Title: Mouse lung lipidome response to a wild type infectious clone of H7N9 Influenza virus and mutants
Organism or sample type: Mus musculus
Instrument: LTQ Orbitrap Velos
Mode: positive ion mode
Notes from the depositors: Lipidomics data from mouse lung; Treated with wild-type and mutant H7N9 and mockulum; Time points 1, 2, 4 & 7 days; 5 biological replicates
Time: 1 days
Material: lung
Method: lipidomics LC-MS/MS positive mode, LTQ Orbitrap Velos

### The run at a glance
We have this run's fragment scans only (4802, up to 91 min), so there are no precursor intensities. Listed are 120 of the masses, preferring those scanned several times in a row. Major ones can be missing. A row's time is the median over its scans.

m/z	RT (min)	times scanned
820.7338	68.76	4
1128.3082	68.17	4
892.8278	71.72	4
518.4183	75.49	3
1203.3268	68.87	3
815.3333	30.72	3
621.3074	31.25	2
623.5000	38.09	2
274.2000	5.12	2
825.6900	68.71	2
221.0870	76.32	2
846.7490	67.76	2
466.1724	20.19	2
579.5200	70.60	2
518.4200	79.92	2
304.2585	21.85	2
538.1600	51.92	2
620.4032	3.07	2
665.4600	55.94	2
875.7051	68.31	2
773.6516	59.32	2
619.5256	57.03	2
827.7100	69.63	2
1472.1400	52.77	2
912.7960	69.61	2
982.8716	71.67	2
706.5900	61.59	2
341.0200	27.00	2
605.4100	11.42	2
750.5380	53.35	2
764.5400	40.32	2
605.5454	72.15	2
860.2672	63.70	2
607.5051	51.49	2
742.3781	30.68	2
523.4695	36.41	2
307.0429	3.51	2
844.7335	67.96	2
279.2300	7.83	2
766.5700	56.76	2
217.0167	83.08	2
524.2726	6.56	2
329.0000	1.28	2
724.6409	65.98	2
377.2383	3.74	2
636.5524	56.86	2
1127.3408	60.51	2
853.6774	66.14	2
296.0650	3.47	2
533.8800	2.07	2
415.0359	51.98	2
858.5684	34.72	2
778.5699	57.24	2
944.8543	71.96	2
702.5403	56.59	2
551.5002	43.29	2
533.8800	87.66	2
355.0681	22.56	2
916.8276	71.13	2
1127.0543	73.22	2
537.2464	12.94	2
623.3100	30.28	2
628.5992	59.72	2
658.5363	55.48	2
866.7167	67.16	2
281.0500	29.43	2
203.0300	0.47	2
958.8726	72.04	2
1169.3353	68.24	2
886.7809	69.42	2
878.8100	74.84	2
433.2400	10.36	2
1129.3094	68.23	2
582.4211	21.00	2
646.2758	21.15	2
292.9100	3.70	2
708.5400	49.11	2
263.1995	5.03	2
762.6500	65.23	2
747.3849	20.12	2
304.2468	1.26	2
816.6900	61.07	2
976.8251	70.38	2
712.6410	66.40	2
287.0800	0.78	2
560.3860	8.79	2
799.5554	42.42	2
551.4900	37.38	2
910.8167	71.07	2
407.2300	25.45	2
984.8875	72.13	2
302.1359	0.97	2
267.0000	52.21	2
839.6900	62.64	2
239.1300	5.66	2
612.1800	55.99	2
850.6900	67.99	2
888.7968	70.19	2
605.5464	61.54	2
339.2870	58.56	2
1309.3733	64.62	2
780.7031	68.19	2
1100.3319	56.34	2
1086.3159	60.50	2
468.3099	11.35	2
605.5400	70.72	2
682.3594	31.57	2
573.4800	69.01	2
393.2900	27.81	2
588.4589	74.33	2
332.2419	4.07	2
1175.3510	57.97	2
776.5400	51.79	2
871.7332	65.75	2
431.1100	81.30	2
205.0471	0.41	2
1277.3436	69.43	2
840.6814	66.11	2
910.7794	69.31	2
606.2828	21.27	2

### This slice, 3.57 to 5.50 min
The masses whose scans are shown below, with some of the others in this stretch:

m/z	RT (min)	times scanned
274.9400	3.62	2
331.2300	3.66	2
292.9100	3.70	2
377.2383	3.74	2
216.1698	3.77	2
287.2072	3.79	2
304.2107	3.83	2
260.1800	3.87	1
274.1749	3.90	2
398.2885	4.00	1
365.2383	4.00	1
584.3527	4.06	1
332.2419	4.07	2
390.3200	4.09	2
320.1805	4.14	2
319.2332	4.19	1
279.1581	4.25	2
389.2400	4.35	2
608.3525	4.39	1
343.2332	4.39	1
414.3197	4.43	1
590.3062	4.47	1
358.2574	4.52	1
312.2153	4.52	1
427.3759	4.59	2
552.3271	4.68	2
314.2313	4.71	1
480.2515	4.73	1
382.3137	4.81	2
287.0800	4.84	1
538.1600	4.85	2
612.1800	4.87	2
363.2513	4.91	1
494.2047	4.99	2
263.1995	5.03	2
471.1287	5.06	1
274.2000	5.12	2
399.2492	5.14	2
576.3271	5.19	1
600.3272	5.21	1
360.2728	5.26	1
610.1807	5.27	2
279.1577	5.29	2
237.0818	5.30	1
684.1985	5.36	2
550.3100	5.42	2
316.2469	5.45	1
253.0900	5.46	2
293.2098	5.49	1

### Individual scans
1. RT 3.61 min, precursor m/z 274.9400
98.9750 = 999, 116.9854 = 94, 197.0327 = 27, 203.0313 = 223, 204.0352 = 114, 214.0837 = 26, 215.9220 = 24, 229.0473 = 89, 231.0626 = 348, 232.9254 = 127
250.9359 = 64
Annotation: Reads as inorganic or metal-containing ion. Confidence 0.80.

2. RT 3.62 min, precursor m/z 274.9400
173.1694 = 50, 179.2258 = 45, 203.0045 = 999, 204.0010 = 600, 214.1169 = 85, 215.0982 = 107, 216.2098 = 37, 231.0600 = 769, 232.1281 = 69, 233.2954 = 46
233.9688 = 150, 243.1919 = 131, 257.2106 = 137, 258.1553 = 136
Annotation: Reads as inorganic or metal-containing ion. This scan alone may not settle the call. Confidence 0.78.

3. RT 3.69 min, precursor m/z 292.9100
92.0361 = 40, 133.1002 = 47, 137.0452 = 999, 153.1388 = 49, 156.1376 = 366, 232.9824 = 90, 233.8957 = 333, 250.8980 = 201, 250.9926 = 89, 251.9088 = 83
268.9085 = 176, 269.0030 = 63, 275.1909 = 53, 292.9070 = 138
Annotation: Reads as inorganic or metal-containing ion. This scan alone may not settle the call. Confidence 0.66.

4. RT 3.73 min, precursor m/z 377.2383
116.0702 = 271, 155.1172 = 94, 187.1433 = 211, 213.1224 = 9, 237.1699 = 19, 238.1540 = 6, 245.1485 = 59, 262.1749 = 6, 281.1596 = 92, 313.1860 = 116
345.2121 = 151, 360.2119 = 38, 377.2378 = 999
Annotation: [M+H]+ of C16H32N4O6; best candidate, uncertain: COC(=O)NCCCNCCCCN(CCCNC(=O)OC)C(=O)OC. Confidence 0.70.
Candidates for C16H32N4O6 [M+H]+, with the chance of each: COC(=O)NCCCNCCCCN(CCCNC(=O)OC)C(=O)OC (0.70) | none of these (0.30)
Assigned peaks: 377.2378 C16H33N4O6+ (precursor) | 360.2119 C16H30N3O6+ loss of NH3 | 345.2121 C15H29N4O5+ loss of CH4O | 313.1860 C14H25N4O4+ | 281.1596 C13H21N4O3+ | 245.1485 C11H21N2O4+ | 187.1433 C9H19N2O2+ | 155.1172 C8H15N2O+ | 116.0702 C5H10NO2+

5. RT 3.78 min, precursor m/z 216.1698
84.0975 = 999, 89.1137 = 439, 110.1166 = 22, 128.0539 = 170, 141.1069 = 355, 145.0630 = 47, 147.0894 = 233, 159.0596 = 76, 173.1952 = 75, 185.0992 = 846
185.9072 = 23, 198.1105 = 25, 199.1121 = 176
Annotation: Ion formula C10H22N3O2+; adduct and structure open. This scan alone may not settle the call. Much of the strong signal is not assigned to this ion.

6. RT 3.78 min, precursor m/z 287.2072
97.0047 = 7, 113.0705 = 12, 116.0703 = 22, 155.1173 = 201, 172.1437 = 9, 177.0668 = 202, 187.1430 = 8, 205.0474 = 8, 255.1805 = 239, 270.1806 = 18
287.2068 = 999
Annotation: Precursor loses CH4O to 255.1805. Small ions: 155.1173 C8H15N2O+, 116.0703 C5H10NO2+, 113.0705 C5H9N2O+. No confident formula. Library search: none.

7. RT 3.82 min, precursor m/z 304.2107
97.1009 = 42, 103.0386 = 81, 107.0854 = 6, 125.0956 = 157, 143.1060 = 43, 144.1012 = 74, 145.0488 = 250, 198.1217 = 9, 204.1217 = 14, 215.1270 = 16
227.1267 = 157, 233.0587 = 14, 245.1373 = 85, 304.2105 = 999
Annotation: Tentatively the lipid CAR 8:0;O (C15H29NO5, [M+H]+). Confidence 0.64.
Assigned peaks: 304.2105 C15H30NO5+ (precursor) | 245.1373 C12H21O5+ loss of C3H9N | 227.1267 C12H19O4+ | 215.1270 C11H19O4+ loss of C4H11NO | 204.1217 C9H18NO4+ | 145.0488 C6H9O4+ | 144.1012 C7H14NO2+ | 143.1060 C8H15O2+ | 125.0956 C8H13O+ | 103.0386 C4H7O3+ | 97.1009 C7H13+

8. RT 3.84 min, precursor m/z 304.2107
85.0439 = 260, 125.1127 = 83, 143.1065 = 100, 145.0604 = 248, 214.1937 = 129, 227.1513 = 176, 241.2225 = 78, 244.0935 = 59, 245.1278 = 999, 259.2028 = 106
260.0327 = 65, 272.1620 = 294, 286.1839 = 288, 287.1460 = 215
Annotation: Ion formula C15H30NO5+; adduct and structure open. This scan alone may not settle the call.

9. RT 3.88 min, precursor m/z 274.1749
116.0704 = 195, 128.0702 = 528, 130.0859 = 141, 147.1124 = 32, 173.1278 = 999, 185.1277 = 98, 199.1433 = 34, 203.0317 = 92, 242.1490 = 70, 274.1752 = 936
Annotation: Tentative composition C12H24N3O4+. Confidence 0.80.
Assigned peaks: 274.1752 C12H24N3O4+ (precursor) | 242.1490 C11H20N3O3+ loss of CH4O | 185.1277 C9H17N2O2+ loss of C3H7NO2 | 173.1278 C8H17N2O2+ | 130.0859 C6H12NO2+ | 128.0702 C6H10NO2+ | 116.0704 C5H10NO2+

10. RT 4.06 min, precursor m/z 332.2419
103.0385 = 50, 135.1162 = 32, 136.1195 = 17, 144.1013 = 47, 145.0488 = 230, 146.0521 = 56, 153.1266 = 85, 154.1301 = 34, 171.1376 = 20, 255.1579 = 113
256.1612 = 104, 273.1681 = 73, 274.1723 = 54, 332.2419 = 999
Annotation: Tentatively the lipid CAR 10:0;O (C17H33NO5, [M+H]+). Confidence 0.58.
Assigned peaks: 332.2419 C17H34NO5+ (precursor) | 273.1681 C14H25O5+ loss of C3H9N | 255.1579 C14H23O4+ | 171.1376 C10H19O2+ | 153.1266 C10H17O+ | 145.0488 C6H9O4+ | 144.1013 C7H14NO2+ | 135.1162 C10H15+ | 103.0385 C4H7O3+

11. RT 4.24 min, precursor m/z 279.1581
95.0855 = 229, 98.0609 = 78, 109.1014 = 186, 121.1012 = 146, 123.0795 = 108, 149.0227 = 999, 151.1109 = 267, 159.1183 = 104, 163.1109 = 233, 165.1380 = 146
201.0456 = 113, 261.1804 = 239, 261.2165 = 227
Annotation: C16H23O4+; most likely C16H22O4 as [M+H]+. No structure assigned. Confidence 0.81.
Candidates for C16H22O4 [M+H]+, with the chance of each: Dibutyl phthalate, CCCCOC(=O)c1ccccc1C(=O)OCCCC (0.09) | Diisobutyl phthalate, CC(C)COC(=O)c1ccccc1C(=O)OCC(C)C (0.03) | none of these (0.88)
Assigned peaks: 163.1109 C11H15O+ | 151.1109 C10H15O+ | 149.0227 C8H5O3+ | 123.0795 C8H11O+ | 121.1012 C9H13+ | 109.1014 C8H13+ | 95.0855 C7H11+

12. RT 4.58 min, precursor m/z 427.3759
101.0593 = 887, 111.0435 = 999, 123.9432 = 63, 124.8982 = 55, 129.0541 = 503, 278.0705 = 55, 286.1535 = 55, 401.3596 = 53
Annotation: C26H51O4+; most likely C26H50O4 as [M+H]+. No structure assigned. Confidence 0.98. Likely class: Fatty Acyls.
Candidates for C26H50O4 [M+H]+, with the chance of each: bis(8-methylnonyl) hexanedioate, CC(C)CCCCCCCOC(=O)CCCCC(=O)OCCCCCCCC(C)C (0.21) | didecyl hexanedioate, CCCCCCCCCCOC(=O)CCCCC(=O)OCCCCCCCCCC (0.08) | bis(5-methyl-2-propan-2-ylhexyl) hexanedioate, CC(C)CCC(COC(=O)CCCCC(=O)OCC(CCC(C)C)C(C)C)C(C)C (0.03) | none of these (0.68)
Assigned peaks: 401.3596 C24H49O4+ loss of C2H2 | 129.0541 C6H9O3+ | 111.0435 C6H7O2+ | 101.0593 C5H9O2+

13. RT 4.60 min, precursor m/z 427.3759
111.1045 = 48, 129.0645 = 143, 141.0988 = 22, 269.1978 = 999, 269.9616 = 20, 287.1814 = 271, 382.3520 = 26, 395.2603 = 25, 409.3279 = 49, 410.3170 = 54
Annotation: Ion formula C26H51O4+; adduct and structure open. This scan alone may not settle the call. Much of the strong signal is not assigned to this ion.

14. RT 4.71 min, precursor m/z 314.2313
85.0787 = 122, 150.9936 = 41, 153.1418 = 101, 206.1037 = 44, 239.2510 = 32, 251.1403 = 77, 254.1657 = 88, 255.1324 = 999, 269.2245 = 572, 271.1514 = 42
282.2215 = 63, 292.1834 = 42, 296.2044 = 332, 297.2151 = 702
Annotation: Ion formula C17H32NO4+; adduct and structure open. This scan alone may not settle the call. Much of the strong signal is not assigned to this ion.

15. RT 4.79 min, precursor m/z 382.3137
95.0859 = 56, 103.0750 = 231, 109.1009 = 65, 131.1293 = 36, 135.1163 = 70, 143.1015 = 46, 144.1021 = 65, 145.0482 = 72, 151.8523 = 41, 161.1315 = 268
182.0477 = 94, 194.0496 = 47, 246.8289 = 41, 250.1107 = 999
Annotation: Small ions: 161.1315 C12H17+, 144.1021 C7H14NO2+, 135.1163 C10H15+, 109.1009 C8H13+, 103.0750 C5H11O2+, 95.0859 C7H11+. No confident formula. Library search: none.

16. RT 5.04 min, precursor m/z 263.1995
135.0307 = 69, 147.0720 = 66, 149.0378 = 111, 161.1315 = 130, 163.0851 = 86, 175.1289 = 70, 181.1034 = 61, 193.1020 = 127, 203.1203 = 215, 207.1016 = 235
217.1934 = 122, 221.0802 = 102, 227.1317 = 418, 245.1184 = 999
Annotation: Ion formula C17H27O2+; adduct and structure open. This scan alone may not settle the call. Much of the strong signal is not assigned to this ion.

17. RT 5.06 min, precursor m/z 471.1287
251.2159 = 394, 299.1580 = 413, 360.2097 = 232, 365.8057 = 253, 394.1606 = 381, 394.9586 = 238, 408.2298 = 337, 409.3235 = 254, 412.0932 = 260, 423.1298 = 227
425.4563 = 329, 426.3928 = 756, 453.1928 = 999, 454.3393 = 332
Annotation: Tentative composition C19H30NaO8P2+. Another ion of the same compound would help confirm this.

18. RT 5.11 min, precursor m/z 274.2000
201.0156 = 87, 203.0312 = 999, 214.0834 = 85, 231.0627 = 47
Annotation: Tentative composition C14H28NO4+. This scan alone may not settle the call. Much of the strong signal is not assigned to this ion.

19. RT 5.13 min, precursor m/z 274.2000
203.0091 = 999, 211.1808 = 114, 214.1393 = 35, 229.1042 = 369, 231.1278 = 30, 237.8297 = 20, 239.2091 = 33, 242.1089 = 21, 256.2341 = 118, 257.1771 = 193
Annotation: Tentative composition C14H28NO4+. This scan alone may not settle the call. Much of the strong signal is not assigned to this ion.

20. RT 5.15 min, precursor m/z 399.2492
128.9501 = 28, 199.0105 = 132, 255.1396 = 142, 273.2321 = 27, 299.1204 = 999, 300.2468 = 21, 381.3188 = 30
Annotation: Ion formula C18H40O7P+; adduct and structure open. This scan alone may not settle the call. Much of the strong signal is not assigned to this ion.

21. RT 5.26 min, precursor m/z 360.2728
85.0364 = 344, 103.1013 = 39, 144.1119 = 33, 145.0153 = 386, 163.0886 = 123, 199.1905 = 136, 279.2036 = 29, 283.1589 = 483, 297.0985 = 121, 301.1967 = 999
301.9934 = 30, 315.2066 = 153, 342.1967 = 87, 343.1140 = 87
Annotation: Tentative composition C19H38NO5+. This scan alone may not settle the call. Much of the strong signal is not assigned to this ion.

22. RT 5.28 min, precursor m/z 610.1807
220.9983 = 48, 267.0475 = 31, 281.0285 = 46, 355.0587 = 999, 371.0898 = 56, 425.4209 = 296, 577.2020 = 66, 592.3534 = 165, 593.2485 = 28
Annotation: Reads as siloxane background ion. This scan alone may not settle the call. Confidence 0.93.

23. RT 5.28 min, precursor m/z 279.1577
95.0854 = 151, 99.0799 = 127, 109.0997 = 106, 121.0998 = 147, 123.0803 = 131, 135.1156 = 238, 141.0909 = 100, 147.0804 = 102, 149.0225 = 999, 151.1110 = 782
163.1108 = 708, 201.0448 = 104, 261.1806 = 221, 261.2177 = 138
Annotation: C16H23O4+; most likely C16H22O4 as [M+H]+. No structure assigned. Confidence 0.77.
Candidates for C16H22O4 [M+H]+, with the chance of each: Dibutyl phthalate, CCCCOC(=O)c1ccccc1C(=O)OCCCC (0.07) | Octyl hydrogen phthalate, CCCCCCCCOC(=O)c1ccccc1C(=O)O (0.03) | none of these (0.90)
Assigned peaks: 163.1108 C11H15O+ | 151.1110 C10H15O+ | 149.0225 C8H5O3+ | 147.0804 C10H11O+ | 141.0909 C8H13O2+ | 135.1156 C10H15+ | 123.0803 C8H11O+ | 121.0998 C9H13+ | 99.0799 C6H11O+ | 95.0854 C7H11+

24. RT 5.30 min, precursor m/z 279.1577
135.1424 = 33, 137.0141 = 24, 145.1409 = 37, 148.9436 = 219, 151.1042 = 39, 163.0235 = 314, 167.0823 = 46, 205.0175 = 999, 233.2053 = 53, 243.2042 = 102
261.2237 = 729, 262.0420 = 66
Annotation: Ion formula C16H23O4+; adduct and structure open. This scan alone may not settle the call. Much of the strong signal is not assigned to this ion.

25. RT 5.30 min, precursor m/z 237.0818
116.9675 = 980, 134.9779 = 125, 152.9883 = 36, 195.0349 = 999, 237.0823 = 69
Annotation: Reads as inorganic or metal-containing ion. Confidence 0.93.

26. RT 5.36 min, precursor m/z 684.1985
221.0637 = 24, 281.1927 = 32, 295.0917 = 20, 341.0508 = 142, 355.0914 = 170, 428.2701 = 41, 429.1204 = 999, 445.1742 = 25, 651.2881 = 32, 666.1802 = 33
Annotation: Reads as siloxane background ion. This scan alone may not settle the call. Confidence 0.93.

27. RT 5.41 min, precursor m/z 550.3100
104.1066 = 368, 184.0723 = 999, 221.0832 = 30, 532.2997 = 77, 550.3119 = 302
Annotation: Tentatively the lipid LPC 18:3;O2 (C26H48NO9P, [M+H]+). Confidence 0.77.
Assigned peaks: 550.3119 C26H49NO9P+ (precursor) | 532.2997 C26H47NO8P+ loss of H2O | 184.0723 C5H15NO4P+ | 104.1066 C5H14NO+

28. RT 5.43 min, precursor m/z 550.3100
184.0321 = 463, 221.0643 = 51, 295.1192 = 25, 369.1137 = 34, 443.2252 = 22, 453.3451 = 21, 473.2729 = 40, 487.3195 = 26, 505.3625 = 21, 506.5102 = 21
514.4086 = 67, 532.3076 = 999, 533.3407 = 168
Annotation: Tentative composition C26H49NO9P+. This scan alone may not settle the call.

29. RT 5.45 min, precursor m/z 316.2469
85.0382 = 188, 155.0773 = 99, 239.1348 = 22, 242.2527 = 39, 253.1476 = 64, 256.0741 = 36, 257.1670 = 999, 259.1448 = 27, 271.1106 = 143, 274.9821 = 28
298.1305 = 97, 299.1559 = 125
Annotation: Ion formula C17H34NO4+; adduct and structure open. This scan alone may not settle the call. Much of the strong signal is not assigned to this ion.

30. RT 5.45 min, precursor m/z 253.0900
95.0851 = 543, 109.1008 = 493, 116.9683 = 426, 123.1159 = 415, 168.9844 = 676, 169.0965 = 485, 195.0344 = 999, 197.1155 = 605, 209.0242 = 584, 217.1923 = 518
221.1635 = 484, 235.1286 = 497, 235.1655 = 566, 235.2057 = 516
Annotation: Small ions: 123.1159 C9H15+, 109.1008 C8H13+, 95.0851 C7H11+. No confident formula. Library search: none.

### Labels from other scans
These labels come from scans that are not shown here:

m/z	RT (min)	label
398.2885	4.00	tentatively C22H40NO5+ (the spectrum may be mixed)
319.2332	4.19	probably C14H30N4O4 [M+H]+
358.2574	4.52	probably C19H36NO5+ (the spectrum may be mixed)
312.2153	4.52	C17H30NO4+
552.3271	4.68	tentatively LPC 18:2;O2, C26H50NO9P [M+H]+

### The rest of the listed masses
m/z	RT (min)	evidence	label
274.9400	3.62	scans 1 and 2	probably an inorganic or metal-containing ion
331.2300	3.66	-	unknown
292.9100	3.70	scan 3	probably an inorganic or metal-containing ion
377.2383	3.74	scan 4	tentatively COC(=O)NCCCNCCCCN(CCCNC(=O)OC)C(=O)OC, C16H32N4O6 [M+H]+
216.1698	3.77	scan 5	probably C10H22N3O2+ (the spectrum may be mixed)
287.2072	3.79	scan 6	unknown
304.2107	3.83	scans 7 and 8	tentatively CAR 8:0;O, C15H29NO5 [M+H]+
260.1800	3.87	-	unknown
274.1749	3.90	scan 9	tentatively C12H24N3O4+
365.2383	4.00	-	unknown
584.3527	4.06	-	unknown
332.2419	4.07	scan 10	tentatively CAR 10:0;O, C17H33NO5 [M+H]+
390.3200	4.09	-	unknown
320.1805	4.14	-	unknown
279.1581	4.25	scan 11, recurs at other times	probably C16H22O4 [M+H]+ (perhaps background, or a peak's tail)
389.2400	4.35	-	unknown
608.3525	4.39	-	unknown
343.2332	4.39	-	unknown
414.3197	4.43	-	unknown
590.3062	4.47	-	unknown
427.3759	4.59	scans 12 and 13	probably C26H50O4 [M+H]+
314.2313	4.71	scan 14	probably C17H32NO4+ (the spectrum may be mixed)
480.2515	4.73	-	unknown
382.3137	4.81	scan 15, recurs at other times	unknown (perhaps background, or a peak's tail)
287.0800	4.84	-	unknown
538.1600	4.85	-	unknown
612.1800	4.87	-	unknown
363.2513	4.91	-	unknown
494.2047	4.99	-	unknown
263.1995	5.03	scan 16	probably C17H27O2+ (the spectrum may be mixed)
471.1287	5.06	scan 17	tentatively C19H30NaO8P2+
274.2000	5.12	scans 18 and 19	tentatively C14H28NO4+ (the spectrum may be mixed)
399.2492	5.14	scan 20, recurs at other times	probably C18H40O7P+ (the spectrum may be mixed) (perhaps background, or a peak's tail)
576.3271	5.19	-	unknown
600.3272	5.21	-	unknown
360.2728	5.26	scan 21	tentatively C19H38NO5+ (the spectrum may be mixed)
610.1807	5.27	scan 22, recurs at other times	probably a siloxane background ion (perhaps background, or a peak's tail)
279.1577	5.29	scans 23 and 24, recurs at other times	probably C16H22O4 [M+H]+ (perhaps background, or a peak's tail)
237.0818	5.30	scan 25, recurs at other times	probably an inorganic or metal-containing ion (perhaps background, or a peak's tail)
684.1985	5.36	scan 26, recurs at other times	probably a siloxane background ion (perhaps background, or a peak's tail)
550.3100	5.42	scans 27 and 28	tentatively LPC 18:3;O2, C26H48NO9P [M+H]+
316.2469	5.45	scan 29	probably C17H34NO4+ (the spectrum may be mixed)
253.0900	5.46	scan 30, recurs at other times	unknown (perhaps background, or a peak's tail)
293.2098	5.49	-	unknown